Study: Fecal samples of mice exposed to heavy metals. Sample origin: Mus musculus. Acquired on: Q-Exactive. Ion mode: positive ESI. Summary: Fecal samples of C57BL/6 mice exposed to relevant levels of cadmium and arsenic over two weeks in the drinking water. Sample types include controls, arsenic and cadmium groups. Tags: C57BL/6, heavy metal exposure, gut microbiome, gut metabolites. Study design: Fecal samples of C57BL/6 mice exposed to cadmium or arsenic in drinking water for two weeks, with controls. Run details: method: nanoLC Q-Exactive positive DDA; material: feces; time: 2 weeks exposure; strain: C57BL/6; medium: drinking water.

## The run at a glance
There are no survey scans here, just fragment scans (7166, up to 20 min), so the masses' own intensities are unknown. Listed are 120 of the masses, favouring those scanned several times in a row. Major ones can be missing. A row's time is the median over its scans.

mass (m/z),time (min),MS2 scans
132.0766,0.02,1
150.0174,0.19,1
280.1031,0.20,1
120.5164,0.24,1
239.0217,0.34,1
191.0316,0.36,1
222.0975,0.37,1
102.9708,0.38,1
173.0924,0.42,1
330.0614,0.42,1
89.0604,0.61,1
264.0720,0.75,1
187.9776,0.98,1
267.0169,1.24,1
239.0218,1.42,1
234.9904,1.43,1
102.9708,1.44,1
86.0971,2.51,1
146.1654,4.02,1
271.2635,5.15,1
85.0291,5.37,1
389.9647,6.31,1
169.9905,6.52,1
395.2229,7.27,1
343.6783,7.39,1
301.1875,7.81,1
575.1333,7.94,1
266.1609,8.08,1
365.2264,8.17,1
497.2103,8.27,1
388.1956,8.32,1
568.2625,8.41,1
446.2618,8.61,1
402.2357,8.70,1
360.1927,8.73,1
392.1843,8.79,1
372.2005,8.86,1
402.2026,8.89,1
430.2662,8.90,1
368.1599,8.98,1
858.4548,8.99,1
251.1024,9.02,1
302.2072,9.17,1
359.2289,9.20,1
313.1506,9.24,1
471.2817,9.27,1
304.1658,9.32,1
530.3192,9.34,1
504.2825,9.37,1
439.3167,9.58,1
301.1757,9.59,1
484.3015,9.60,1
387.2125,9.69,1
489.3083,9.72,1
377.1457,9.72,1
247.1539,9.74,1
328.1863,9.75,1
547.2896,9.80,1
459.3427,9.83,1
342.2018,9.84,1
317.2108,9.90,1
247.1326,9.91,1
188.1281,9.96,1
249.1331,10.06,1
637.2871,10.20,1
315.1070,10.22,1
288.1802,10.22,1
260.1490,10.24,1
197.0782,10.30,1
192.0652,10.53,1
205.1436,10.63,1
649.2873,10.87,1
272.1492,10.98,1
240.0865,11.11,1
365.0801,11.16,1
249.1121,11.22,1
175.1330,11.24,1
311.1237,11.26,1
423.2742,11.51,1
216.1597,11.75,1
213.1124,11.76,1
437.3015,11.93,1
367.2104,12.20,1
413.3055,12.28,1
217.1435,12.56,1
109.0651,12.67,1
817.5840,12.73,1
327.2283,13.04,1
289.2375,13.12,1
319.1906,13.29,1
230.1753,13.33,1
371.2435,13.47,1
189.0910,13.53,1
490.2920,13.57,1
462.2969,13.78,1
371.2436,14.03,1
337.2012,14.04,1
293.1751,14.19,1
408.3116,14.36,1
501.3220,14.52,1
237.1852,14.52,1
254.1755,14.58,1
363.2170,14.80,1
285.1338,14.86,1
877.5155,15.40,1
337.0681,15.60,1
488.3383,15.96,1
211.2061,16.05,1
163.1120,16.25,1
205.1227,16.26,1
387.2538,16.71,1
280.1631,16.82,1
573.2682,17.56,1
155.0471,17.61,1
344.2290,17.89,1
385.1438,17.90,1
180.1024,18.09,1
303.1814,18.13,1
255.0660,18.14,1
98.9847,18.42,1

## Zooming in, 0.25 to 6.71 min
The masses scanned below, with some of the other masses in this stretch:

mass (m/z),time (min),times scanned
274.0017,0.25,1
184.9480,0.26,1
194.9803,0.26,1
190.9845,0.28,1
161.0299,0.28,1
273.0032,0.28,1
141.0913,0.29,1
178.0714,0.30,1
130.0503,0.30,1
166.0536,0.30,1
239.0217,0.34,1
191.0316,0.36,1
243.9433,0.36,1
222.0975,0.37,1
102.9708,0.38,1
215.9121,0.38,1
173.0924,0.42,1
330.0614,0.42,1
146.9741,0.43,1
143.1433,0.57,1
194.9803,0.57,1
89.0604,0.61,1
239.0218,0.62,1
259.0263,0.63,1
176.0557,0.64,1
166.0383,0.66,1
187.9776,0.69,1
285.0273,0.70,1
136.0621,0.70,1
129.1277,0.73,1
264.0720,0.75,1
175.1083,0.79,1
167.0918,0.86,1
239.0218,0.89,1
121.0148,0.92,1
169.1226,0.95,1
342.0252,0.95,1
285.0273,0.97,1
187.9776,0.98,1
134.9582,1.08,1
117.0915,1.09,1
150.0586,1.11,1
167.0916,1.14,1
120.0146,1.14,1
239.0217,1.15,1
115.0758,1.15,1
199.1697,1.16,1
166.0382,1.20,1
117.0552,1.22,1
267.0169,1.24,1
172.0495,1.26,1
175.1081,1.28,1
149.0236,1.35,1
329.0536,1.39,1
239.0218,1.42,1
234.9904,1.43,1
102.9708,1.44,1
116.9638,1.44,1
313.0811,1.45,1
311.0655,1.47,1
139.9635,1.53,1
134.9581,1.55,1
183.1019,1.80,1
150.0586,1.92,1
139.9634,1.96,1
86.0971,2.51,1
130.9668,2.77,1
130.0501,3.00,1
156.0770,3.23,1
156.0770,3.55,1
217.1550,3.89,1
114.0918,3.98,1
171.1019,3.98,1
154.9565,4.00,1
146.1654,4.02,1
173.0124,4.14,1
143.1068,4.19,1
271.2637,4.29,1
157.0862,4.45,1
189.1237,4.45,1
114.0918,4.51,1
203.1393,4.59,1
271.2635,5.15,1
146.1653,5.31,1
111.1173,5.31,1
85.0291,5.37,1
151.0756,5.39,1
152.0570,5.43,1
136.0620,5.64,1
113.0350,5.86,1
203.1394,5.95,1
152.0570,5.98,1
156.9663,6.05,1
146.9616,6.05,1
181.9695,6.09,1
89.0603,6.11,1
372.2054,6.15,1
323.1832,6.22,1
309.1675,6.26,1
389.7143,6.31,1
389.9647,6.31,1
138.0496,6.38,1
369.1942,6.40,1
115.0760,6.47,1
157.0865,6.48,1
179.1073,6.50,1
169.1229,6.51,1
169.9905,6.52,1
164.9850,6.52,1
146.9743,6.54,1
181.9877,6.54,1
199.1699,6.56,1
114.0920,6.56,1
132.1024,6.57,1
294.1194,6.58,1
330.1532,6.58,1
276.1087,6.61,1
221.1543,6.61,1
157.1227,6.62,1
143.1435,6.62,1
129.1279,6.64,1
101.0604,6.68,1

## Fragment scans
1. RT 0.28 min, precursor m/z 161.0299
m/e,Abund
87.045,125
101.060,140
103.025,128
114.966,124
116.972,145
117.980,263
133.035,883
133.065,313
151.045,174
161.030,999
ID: Losses from the precursor: CO to 133.035.

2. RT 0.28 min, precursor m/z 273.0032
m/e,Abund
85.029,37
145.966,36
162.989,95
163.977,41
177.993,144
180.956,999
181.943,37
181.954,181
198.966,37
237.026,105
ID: Reads as iron adduct ion (FeC7H14O6Na+).

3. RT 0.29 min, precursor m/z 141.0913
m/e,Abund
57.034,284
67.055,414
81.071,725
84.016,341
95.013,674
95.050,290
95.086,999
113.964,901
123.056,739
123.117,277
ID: C8H13O2+; most likely C8H12O2 as [M+H]+. No structure assigned. Much of the strong signal is not assigned to this ion.

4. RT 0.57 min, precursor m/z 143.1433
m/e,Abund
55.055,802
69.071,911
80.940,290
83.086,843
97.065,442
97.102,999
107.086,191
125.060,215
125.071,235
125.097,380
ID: C9H19O+; most likely C9H18O as [M+H]+. No structure assigned.
Annotated peaks: 55.055: C4H7+ (loss of C5H12O); 69.071: C5H9+ (loss of C4H10O); 83.086: C6H11+ (loss of C3H8O); 97.102: C7H13+ (loss of C2H6O)

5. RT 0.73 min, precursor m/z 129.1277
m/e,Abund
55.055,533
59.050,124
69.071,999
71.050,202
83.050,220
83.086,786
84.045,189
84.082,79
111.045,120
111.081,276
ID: C8H17O+; most likely C8H16O as [M+H]+. No structure assigned.
Annotated peaks: 55.055: C4H7+ (loss of C4H10O); 59.050: C3H7O+ (loss of C5H10); 69.071: C5H9+ (loss of C3H8O); 71.050: C4H7O+ (loss of C4H10); 83.086: C6H11+ (loss of C2H6O)
Chance of each structure for C8H16O [M+H]+: 1-Octen-3-ol, C=CC(O)CCCCC (0.11); 3,4-dimethylhexanal, CCC(C)C(C)CC=O (0.03); not listed (0.86)

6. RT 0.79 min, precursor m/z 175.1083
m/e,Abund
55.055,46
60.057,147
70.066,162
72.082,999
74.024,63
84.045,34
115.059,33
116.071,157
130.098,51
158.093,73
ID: C7H15N2O3+; most likely C7H14N2O3 as [M+H]+. No structure assigned. Class: Carboxylic acids and derivatives.
Annotated peaks: 55.055: C4H7+; 70.066: C4H8N+; 72.082: C4H10N+; 74.024: C2H4NO2+; 116.071: C5H10NO2+ (loss of C2H5NO)
Chance of each structure for C7H14N2O3 [M+H]+: val-gly, CC(C)C(N)C(=O)NCC(=O)O (0.27); Gly-Val, CC(C)C(NC(=O)CN)C(=O)O (0.14); not listed (0.59)

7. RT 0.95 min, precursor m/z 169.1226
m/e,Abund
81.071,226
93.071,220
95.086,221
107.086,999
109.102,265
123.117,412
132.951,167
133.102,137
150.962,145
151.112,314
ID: C10H17O2+; most likely C10H16O2 as [M+H]+. No structure assigned.
Annotated peaks: 81.071: C6H9+ (loss of C4H8O2); 93.071: C7H9+ (loss of C3H8O2); 95.086: C7H11+ (loss of C3H6O2); 107.086: C8H11+ (loss of C2H6O2); 109.102: C8H13+ (loss of C2H4O2); 123.117: C9H15+ (loss of CH2O2); 133.102: C10H13+ (loss of 2 H2O); 151.112: C10H15O+ (loss of H2O)

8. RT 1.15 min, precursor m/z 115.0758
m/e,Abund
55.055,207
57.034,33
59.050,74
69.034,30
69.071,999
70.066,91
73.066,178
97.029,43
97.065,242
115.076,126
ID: C6H11O2+; most likely C6H10O2 as [M+H]+. No structure assigned.
Annotated peaks: 55.055: C4H7+ (loss of C2H4O2); 59.050: C3H7O+ (loss of C3H4O); 69.071: C5H9+ (loss of CH2O2); 73.066: C4H9O+ (loss of C2H2O); 97.065: C6H9O+ (loss of H2O); 115.076: C6H11O2+ (precursor)

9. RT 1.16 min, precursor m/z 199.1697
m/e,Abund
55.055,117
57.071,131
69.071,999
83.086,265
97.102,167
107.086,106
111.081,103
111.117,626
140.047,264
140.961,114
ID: C12H23O2+; most likely C12H22O2 as [M+H]+. No structure assigned.
Annotated peaks: 55.055: C4H7+; 57.071: C4H9+; 69.071: C5H9+; 83.086: C6H11+; 97.102: C7H13+; 107.086: C8H11+; 111.081: C7H11O+ (loss of C5H12O); 111.117: C8H15+ (loss of C4H8O2)

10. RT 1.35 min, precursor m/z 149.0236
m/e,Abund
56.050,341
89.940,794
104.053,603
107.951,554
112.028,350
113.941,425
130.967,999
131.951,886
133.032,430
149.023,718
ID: Composition C8H5O3+; not identified further. May be an in-source fragment. Much of the strong signal is not assigned to this ion.

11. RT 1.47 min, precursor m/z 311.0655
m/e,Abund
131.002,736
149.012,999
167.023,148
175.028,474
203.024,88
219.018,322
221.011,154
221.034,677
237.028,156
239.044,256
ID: Reads as metal adduct ion.

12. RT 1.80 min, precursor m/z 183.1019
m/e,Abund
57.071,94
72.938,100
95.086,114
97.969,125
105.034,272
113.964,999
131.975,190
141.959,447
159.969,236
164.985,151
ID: C10H15O3+; most likely C10H14O3 as [M+H]+. No structure assigned. Much of the strong signal is not assigned to this ion.

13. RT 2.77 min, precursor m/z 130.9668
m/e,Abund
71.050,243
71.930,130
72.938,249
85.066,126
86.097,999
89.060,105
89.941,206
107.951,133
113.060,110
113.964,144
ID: No confident match or formula.

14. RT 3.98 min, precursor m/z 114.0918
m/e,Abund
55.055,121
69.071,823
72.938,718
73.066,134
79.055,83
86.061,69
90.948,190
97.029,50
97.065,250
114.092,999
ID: Composition C6H12NO+; not identified further.
Annotated peaks: 55.055: C4H7+ (loss of C2H5NO); 69.071: C5H9+ (loss of CH3NO); 73.066: C4H9O+ (loss of C2H3N); 79.055: C6H7+ (loss of H2O + NH3); 86.061: C4H8NO+ (loss of C2H4); 97.065: C6H9O+ (loss of NH3); 114.092: C6H12NO+ (precursor)

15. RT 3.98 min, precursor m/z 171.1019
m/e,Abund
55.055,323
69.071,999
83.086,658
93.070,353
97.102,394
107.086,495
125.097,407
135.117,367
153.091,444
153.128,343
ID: C9H15O3+; most likely C9H14O3 as [M+H]+. No structure assigned.
Annotated peaks: 55.055: C4H7+; 69.071: C5H9+; 83.086: C6H11+ (loss of C3H4O3); 93.070: C7H9+ (loss of C2H6O3); 97.102: C7H13+ (loss of C2H2O3); 107.086: C8H11+ (loss of CH2O2 + H2O); 125.097: C8H13O+ (loss of CH2O2); 153.091: C9H13O2+ (loss of H2O)
Chance of each structure for C9H14O3 [M+H]+: 4-hydroxybut-2-enyl 2-methylbut-2-enoate, CC=C(C)C(=O)OCC=CCO (0.18); [(Z)-hex-2-enyl] 2-oxopropanoate, CCCC=CCOC(=O)C(C)=O (0.04); not listed (0.78)

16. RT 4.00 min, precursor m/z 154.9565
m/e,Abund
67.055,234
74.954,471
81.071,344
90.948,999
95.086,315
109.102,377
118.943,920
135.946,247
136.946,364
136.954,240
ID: Reads as inorganic or metal-containing ion.

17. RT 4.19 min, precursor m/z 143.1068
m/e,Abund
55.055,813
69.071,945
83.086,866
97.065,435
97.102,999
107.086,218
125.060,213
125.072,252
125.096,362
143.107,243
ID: C8H15O2+; most likely C8H14O2 as [M+H]+. No structure assigned.
Annotated peaks: 55.055: C4H7+ (loss of C4H8O2); 69.071: C5H9+ (loss of C3H6O2); 83.086: C6H11+ (loss of C2H4O2); 97.065: C6H9O+ (loss of C2H6O); 97.102: C7H13+ (loss of CH2O2); 107.086: C8H11+ (loss of 2 H2O); 125.096: C8H13O+ (loss of H2O); 143.107: C8H15O2+ (precursor)

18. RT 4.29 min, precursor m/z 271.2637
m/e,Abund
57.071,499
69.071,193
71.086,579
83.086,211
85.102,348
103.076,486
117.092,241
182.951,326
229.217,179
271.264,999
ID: C17H35O2+; most likely C17H34O2 as [M+H]+. No structure assigned.
Annotated peaks: 57.071: C4H9+; 69.071: C5H9+; 71.086: C5H11+; 83.086: C6H11+; 85.102: C6H13+; 103.076: C5H11O2+; 117.092: C6H13O2+; 229.217: C14H29O2+ (loss of C3H6); 271.264: C17H35O2+ (precursor)
Chance of each structure for C17H34O2 [M+H]+: Methyl hexadecanoate, CCCCCCCCCCCCCCCC(=O)OC (0.37); not listed (0.63)

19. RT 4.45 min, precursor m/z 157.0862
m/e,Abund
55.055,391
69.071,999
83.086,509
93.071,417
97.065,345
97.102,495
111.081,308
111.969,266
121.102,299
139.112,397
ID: Composition C8H13O3+; not identified further.
Annotated peaks: 55.055: C4H7+; 69.071: C5H9+ (loss of C3H4O3); 83.086: C6H11+ (loss of C2H2O3); 93.071: C7H9+ (loss of CH2O2 + H2O); 97.065: C6H9O+ (loss of C2H4O2); 111.081: C7H11O+ (loss of CH2O2)

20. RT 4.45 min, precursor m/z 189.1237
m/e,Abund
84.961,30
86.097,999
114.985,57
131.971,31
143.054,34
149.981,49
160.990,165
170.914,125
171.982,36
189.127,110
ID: C8H17N2O3+; most likely C8H16N2O3 as [M+H]+. No structure assigned.
Annotated peaks: 86.097: C5H12N+
Chance of each structure for C8H16N2O3 [M+H]+: Gly-Leu, CC(C)CC(NC(=O)CN)C(=O)O (0.21); CCCNC(C)C(=O)NCC(=O)O (in silico) (0.03); not listed (0.76)

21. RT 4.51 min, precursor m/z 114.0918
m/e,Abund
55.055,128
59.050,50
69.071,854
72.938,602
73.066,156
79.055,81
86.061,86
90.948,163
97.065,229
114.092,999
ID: Composition C6H12NO+; not identified further.
Annotated peaks: 55.055: C4H7+ (loss of C2H5NO); 59.050: C3H7O+ (loss of C3H5N); 69.071: C5H9+ (loss of CH3NO); 73.066: C4H9O+ (loss of C2H3N); 79.055: C6H7+ (loss of H2O + NH3); 86.061: C4H8NO+ (loss of C2H4); 97.065: C6H9O+ (loss of NH3); 114.092: C6H12NO+ (precursor)

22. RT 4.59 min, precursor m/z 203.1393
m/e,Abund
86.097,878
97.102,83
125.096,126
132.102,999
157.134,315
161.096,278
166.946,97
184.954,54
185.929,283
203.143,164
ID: C9H19N2O3+; most likely C9H18N2O3 as [M+H]+. No structure assigned.
Annotated peaks: 86.097: C5H12N+; 97.102: C7H13+; 125.096: C8H13O+ (loss of CH6N2O2); 132.102: C6H14NO2+ (loss of C3H5NO); 157.134: C8H17N2O+ (loss of CH2O2)
Chance of each structure for C9H18N2O3 [M+H]+: Ala-Leu, CC(C)CC(NC(=O)C(C)N)C(=O)O (0.35); Ala-Ile, CCC(C)C(NC(=O)C(C)N)C(=O)O (0.35); not listed (0.30)

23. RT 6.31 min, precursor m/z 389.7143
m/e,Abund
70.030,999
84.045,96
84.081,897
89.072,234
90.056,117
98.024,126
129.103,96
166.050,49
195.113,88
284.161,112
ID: Fragments with one fitting formula: 98.024 C4H4NO2+, 90.056 C3H8NO2+, 89.072 C3H9N2O+, 84.081 C5H10N+, 84.045 C4H6NO+, 70.030 C3H4NO+.

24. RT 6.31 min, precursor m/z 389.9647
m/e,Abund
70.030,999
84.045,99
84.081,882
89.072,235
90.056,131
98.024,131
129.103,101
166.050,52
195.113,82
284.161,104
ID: Fragments with one fitting formula: 98.024 C4H4NO2+, 90.056 C3H8NO2+, 89.072 C3H9N2O+, 84.081 C5H10N+, 84.045 C4H6NO+, 70.030 C3H4NO+. Tentative formulas, best first: C16H10BrClN3O2+, score 0.45.

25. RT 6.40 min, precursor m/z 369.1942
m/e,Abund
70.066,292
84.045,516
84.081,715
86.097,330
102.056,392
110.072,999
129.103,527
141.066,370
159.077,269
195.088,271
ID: Fragments with one fitting formula: 159.077 C6H11N2O3+, 141.066 C6H9N2O2+, 110.072 C5H8N3+, 102.056 C4H8NO2+, 86.097 C5H12N+, 84.081 C5H10N+, 84.045 C4H6NO+, 70.066 C4H8N+.

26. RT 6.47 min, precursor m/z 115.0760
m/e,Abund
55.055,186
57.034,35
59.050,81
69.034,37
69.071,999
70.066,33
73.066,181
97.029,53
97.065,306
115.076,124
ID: C6H11O2+; most likely C6H10O2 as [M+H]+. No structure assigned.
Annotated peaks: 55.055: C4H7+ (loss of C2H4O2); 59.050: C3H7O+ (loss of C3H4O); 69.071: C5H9+ (loss of CH2O2); 73.066: C4H9O+ (loss of C2H2O); 97.065: C6H9O+ (loss of H2O); 115.076: C6H11O2+ (precursor)

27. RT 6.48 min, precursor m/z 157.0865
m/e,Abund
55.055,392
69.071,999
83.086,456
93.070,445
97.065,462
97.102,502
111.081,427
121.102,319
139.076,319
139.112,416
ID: Composition C8H13O3+; not identified further.
Annotated peaks: 55.055: C4H7+; 69.071: C5H9+ (loss of C3H4O3); 83.086: C6H11+ (loss of C2H2O3); 93.070: C7H9+ (loss of CH2O2 + H2O); 97.065: C6H9O+ (loss of C2H4O2); 111.081: C7H11O+ (loss of CH2O2); 139.076: C8H11O2+ (loss of H2O)

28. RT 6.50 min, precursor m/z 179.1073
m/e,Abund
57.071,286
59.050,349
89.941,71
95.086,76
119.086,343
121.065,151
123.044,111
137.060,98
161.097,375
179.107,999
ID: Composition C11H15O2+; not identified further.
Annotated peaks: 57.071: C4H9+; 59.050: C3H7O+; 95.086: C7H11+ (loss of C4H4O2); 119.086: C9H11+ (loss of C2H4O2); 121.065: C8H9O+ (loss of C3H6O); 123.044: C7H7O2+ (loss of C4H8); 137.060: C8H9O2+ (loss of C3H6); 161.097: C11H13O+ (loss of H2O); 179.107: C11H15O2+ (precursor)

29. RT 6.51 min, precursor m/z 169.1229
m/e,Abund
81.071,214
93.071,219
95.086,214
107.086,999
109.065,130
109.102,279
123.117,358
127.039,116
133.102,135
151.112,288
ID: C10H17O2+; most likely C10H16O2 as [M+H]+. No structure assigned.
Annotated peaks: 81.071: C6H9+ (loss of C4H8O2); 93.071: C7H9+ (loss of C3H8O2); 95.086: C7H11+ (loss of C3H6O2); 107.086: C8H11+ (loss of C2H6O2); 109.065: C7H9O+ (loss of C3H8O); 109.102: C8H13+ (loss of C2H4O2); 123.117: C9H15+ (loss of CH2O2); 133.102: C10H13+ (loss of 2 H2O); 151.112: C10H15O+ (loss of H2O)

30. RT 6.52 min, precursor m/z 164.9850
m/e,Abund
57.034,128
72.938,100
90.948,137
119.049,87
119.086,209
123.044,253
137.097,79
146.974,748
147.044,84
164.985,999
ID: Losses from the precursor: H2O to 146.974. Fragments with one fitting formula: 57.034 C3H5O+.

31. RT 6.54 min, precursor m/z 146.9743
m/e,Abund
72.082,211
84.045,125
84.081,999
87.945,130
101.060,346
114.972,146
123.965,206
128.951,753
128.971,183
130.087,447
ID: Not annotated.

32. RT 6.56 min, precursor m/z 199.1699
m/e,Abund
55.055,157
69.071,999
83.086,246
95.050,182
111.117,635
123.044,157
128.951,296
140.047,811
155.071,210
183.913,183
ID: C12H23O2+; most likely C12H22O2 as [M+H]+. No structure assigned.
Annotated peaks: 55.055: C4H7+; 69.071: C5H9+; 83.086: C6H11+; 95.050: C6H7O+; 111.117: C8H15+ (loss of C4H8O2)

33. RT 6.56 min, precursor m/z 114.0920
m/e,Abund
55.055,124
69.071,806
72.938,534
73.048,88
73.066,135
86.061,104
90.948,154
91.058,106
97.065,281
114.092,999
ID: Composition C6H12NO+; not identified further.
Annotated peaks: 55.055: C4H7+ (loss of C2H5NO); 69.071: C5H9+ (loss of CH3NO); 73.066: C4H9O+ (loss of C2H3N); 86.061: C4H8NO+ (loss of C2H4); 97.065: C6H9O+ (loss of NH3); 114.092: C6H12NO+ (precursor)

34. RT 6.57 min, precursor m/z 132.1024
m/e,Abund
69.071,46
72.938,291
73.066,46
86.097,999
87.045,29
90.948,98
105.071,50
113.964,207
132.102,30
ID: C6H14NO2+; most likely C6H13NO2 as [M+H]+. No structure assigned.
Annotated peaks: 69.071: C5H9+ (loss of CH5NO2); 73.066: C4H9O+ (loss of C2H5NO); 86.097: C5H12N+ (loss of CH2O2); 132.102: C6H14NO2+ (precursor)
Chance of each structure for C6H13NO2 [M+H]+: Leucine, CC(C)CC(N)C(=O)O (0.25); Isoleucine, CCC(C)C(N)C(=O)O (0.11); Norleucine, CCCCC(N)C(=O)O (0.03); not listed (0.61)

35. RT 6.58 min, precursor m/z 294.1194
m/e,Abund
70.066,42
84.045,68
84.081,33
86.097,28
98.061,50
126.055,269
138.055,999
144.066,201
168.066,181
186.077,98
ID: [M+H]+ of N-Acetylmuramic Acid (C11H19NO8); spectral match. CC(O)=NC1C(O)OC(CO)C(O)C1OC(C)C(=O)O.
Annotated peaks: 84.045: C4H6NO+; 98.061: C5H8NO+; 126.055: C6H8NO2+; 138.055: C7H8NO2+; 144.066: C6H10NO3+; 168.066: C8H10NO3+; 186.077: C8H12NO4+

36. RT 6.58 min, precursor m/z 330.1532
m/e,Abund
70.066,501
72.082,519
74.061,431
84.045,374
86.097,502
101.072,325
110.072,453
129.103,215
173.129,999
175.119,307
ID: Fragments with one fitting formula: 110.072 C5H8N3+, 101.072 C4H9N2O+, 86.097 C5H12N+, 84.045 C4H6NO+, 74.061 C3H8NO+, 72.082 C4H10N+, 70.066 C4H8N+.

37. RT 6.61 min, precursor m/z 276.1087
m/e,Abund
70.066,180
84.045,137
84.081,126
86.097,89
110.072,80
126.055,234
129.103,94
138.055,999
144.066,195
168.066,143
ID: Comes out with scan 35, and together they fit one molecule, C11H19NO8, as [M+H]+ there and [M+H-H2O]+ here. Tentatively N-Acetylmuramic Acid, CC(=O)NC1C(O)OC(CO)C(O)C1OC(C)C(=O)O or a related isomer (C11H19NO8, [M+H-H2O]+).
Annotated peaks: 70.066: C4H8N+; 84.045: C4H6NO+; 84.081: C5H10N+; 86.097: C5H12N+; 126.055: C6H8NO2+; 138.055: C7H8NO2+; 144.066: C6H10NO3+; 168.066: C8H10NO3+
Chance of each structure: N-Acetylmuramic Acid, CC(=O)NC1C(O)OC(CO)C(O)C1OC(C)C(=O)O as [M+H-H2O]+ (0.50); CC(O)=NC1C2OCC(O2)C(O)C1OC(C)C(=O)O as [M+H]+ (0.20); C=CC(=O)N(C(C)=O)C1C(O)OC(CO)C(O)C1O as [M+H]+ (0.10); not listed (0.20)

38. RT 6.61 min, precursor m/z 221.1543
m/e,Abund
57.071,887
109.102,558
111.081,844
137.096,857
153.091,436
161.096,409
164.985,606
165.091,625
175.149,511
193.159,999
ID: Composition C14H21O2+; not identified further.
Annotated peaks: 57.071: C4H9+; 109.102: C8H13+; 111.081: C7H11O+; 137.096: C9H13O+ (loss of C5H8O); 153.091: C9H13O2+ (loss of C5H8); 161.096: C11H13O+ (loss of C3H8O); 165.091: C10H13O2+ (loss of C4H8); 175.149: C13H19+ (loss of CH2O2); 193.159: C13H21O+ (loss of CO)

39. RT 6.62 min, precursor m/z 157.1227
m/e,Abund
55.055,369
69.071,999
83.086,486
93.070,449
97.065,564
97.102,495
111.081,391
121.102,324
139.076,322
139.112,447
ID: C9H17O2+; most likely C9H16O2 as [M+H]+. No structure assigned.
Annotated peaks: 55.055: C4H7+; 69.071: C5H9+ (loss of C4H8O2); 83.086: C6H11+ (loss of C3H6O2); 93.070: C7H9+; 97.065: C6H9O+ (loss of C3H8O); 97.102: C7H13+ (loss of C2H4O2); 111.081: C7H11O+ (loss of C2H6O); 121.102: C9H13+ (loss of 2 H2O); 139.112: C9H15O+ (loss of H2O)

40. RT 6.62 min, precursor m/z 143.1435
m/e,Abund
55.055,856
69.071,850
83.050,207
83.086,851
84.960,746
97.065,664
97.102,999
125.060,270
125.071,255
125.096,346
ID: C9H19O+; most likely C9H18O as [M+H]+. No structure assigned.
Annotated peaks: 55.055: C4H7+ (loss of C5H12O); 69.071: C5H9+ (loss of C4H10O); 83.086: C6H11+ (loss of C3H8O); 97.102: C7H13+ (loss of C2H6O)

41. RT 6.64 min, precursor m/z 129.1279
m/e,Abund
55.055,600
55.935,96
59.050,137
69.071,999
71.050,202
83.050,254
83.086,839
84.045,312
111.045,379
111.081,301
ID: C8H17O+; most likely C8H16O as [M+H]+. No structure assigned.
Annotated peaks: 55.055: C4H7+ (loss of C4H10O); 59.050: C3H7O+ (loss of C5H10); 69.071: C5H9+ (loss of C3H8O); 71.050: C4H7O+ (loss of C4H10); 83.086: C6H11+ (loss of C2H6O)
Chance of each structure for C8H16O [M+H]+: 1-Octen-3-ol, C=CC(O)CCCCC (0.11); 3,4-dimethylhexanal, CCC(C)C(C)CC=O (0.03); not listed (0.86)

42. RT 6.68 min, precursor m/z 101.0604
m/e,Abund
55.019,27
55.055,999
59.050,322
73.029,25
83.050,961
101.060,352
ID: Composition C5H9O2+; not identified further.
Annotated peaks: 55.055: C4H7+ (loss of CH2O2); 59.050: C3H7O+ (loss of C2H2O); 83.050: C5H7O+ (loss of H2O); 101.060: C5H9O2+ (precursor)

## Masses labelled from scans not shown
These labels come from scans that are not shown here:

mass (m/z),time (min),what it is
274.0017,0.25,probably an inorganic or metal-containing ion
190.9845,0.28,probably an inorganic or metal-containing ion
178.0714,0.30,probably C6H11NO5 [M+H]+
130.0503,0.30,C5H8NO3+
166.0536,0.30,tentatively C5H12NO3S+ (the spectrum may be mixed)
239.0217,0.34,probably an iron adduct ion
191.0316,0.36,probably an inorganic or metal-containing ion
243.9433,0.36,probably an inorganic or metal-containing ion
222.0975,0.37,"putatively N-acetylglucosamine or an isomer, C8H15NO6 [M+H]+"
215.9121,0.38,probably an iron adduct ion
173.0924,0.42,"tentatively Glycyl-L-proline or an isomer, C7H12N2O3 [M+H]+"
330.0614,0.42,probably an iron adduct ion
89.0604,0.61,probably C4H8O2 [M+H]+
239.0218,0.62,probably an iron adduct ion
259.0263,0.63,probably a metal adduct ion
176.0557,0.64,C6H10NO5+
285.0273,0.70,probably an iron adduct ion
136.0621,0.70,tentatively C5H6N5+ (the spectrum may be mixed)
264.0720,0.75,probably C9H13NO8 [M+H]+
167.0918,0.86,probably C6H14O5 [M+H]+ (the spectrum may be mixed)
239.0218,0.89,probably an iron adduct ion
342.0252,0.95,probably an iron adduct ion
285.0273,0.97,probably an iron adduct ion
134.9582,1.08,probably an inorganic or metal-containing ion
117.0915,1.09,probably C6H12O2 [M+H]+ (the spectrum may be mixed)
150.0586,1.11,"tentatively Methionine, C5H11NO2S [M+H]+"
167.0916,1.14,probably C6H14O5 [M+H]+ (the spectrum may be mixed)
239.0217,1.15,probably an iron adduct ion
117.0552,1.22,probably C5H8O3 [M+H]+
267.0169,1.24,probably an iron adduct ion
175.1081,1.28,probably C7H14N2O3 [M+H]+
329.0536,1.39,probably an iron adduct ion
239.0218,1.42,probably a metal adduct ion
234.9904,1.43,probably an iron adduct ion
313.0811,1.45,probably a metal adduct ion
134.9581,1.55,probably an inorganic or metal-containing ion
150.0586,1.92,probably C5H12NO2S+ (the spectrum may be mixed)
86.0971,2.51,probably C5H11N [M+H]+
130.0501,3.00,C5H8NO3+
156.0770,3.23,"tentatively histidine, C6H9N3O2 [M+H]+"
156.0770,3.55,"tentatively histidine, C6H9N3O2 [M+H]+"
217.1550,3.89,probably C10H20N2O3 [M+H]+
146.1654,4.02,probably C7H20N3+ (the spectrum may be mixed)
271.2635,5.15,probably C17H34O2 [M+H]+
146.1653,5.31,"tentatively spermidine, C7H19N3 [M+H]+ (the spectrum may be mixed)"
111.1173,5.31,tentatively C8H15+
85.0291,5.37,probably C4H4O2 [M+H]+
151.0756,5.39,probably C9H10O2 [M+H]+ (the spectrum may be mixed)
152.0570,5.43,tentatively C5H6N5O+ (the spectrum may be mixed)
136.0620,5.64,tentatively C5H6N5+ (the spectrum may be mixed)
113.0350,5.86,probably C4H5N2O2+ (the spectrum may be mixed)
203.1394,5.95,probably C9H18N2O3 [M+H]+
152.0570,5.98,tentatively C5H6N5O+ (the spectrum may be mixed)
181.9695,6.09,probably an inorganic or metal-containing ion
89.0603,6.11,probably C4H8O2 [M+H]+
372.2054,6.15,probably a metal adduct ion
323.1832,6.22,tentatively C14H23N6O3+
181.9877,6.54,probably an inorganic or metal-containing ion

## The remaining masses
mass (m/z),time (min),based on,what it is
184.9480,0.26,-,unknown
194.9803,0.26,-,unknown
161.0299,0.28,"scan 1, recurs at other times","unknown (perhaps background, or a peak's tail)"
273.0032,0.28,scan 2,probably an iron adduct ion
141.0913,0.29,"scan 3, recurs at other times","probably C8H12O2 [M+H]+ (the spectrum may be mixed) (perhaps background, or a peak's tail)"
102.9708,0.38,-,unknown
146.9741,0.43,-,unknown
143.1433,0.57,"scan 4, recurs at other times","probably C9H18O [M+H]+ (perhaps background, or a peak's tail)"
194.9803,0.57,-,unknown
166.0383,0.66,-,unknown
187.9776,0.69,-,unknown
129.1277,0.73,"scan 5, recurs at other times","probably C8H16O [M+H]+ (perhaps background, or a peak's tail)"
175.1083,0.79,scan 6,probably C7H14N2O3 [M+H]+
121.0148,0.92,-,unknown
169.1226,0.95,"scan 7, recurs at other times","probably C10H16O2 [M+H]+ (perhaps background, or a peak's tail)"
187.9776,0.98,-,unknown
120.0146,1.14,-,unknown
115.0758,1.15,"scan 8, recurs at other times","probably C6H10O2 [M+H]+ (perhaps background, or a peak's tail)"
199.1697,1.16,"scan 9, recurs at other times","probably C12H22O2 [M+H]+ (perhaps background, or a peak's tail)"
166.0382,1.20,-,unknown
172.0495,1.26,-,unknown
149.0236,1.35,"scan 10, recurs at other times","probably C8H5O3+ (the spectrum may be mixed) (perhaps background, or a peak's tail)"
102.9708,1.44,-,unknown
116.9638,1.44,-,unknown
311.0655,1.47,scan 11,probably a metal adduct ion
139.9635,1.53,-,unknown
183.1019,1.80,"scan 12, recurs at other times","probably C10H14O3 [M+H]+ (the spectrum may be mixed) (perhaps background, or a peak's tail)"
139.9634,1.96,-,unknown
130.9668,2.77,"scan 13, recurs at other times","unknown (perhaps background, or a peak's tail)"
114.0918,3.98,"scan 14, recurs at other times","C6H12NO+ (perhaps background, or a peak's tail)"
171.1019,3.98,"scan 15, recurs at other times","probably C9H14O3 [M+H]+ (perhaps background, or a peak's tail)"
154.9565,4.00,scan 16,probably an inorganic or metal-containing ion
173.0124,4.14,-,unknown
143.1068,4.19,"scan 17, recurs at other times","probably C8H14O2 [M+H]+ (perhaps background, or a peak's tail)"
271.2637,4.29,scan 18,probably C17H34O2 [M+H]+
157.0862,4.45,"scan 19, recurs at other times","C8H13O3+ (perhaps background, or a peak's tail)"
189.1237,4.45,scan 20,probably C8H16N2O3 [M+H]+
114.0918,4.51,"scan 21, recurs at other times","C6H12NO+ (perhaps background, or a peak's tail)"
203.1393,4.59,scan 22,probably C9H18N2O3 [M+H]+
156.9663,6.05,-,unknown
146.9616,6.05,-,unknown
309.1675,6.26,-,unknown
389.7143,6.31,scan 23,unknown
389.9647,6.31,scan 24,unknown
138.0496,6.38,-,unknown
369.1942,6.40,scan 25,unknown
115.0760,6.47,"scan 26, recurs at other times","probably C6H10O2 [M+H]+ (perhaps background, or a peak's tail)"
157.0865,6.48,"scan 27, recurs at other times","C8H13O3+ (perhaps background, or a peak's tail)"
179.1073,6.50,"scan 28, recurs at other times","C11H15O2+ (perhaps background, or a peak's tail)"
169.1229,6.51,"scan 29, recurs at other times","probably C10H16O2 [M+H]+ (perhaps background, or a peak's tail)"
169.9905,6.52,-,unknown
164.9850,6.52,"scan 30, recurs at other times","unknown (perhaps background, or a peak's tail)"
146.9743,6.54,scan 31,unknown
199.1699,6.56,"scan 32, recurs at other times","probably C12H22O2 [M+H]+ (perhaps background, or a peak's tail)"
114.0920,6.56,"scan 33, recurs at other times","C6H12NO+ (perhaps background, or a peak's tail)"
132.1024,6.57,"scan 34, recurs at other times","probably C6H13NO2 [M+H]+ (perhaps background, or a peak's tail)"
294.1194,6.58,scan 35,"putatively N-Acetylmuramic Acid, C11H19NO8 [M+H]+"
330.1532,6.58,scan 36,unknown
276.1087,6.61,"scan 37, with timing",probably [M+H-H2O]+ of the molecule that gives 294.1194 (putatively N-Acetylmuramic Acid)
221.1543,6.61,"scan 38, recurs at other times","C14H21O2+ (perhaps background, or a peak's tail)"
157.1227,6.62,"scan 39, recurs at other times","probably C9H16O2 [M+H]+ (perhaps background, or a peak's tail)"
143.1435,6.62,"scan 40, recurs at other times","probably C9H18O [M+H]+ (perhaps background, or a peak's tail)"
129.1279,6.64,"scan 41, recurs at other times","probably C8H16O [M+H]+ (perhaps background, or a peak's tail)"
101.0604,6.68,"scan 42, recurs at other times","C5H9O2+ (perhaps background, or a peak's tail)"

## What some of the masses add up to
- At 6.58 min, 2 masses probably come from one molecule, putatively N-Acetylmuramic Acid (C11H19NO8): 294.1194 [M+H]+ and 276.1087 [M+H-H2O]+.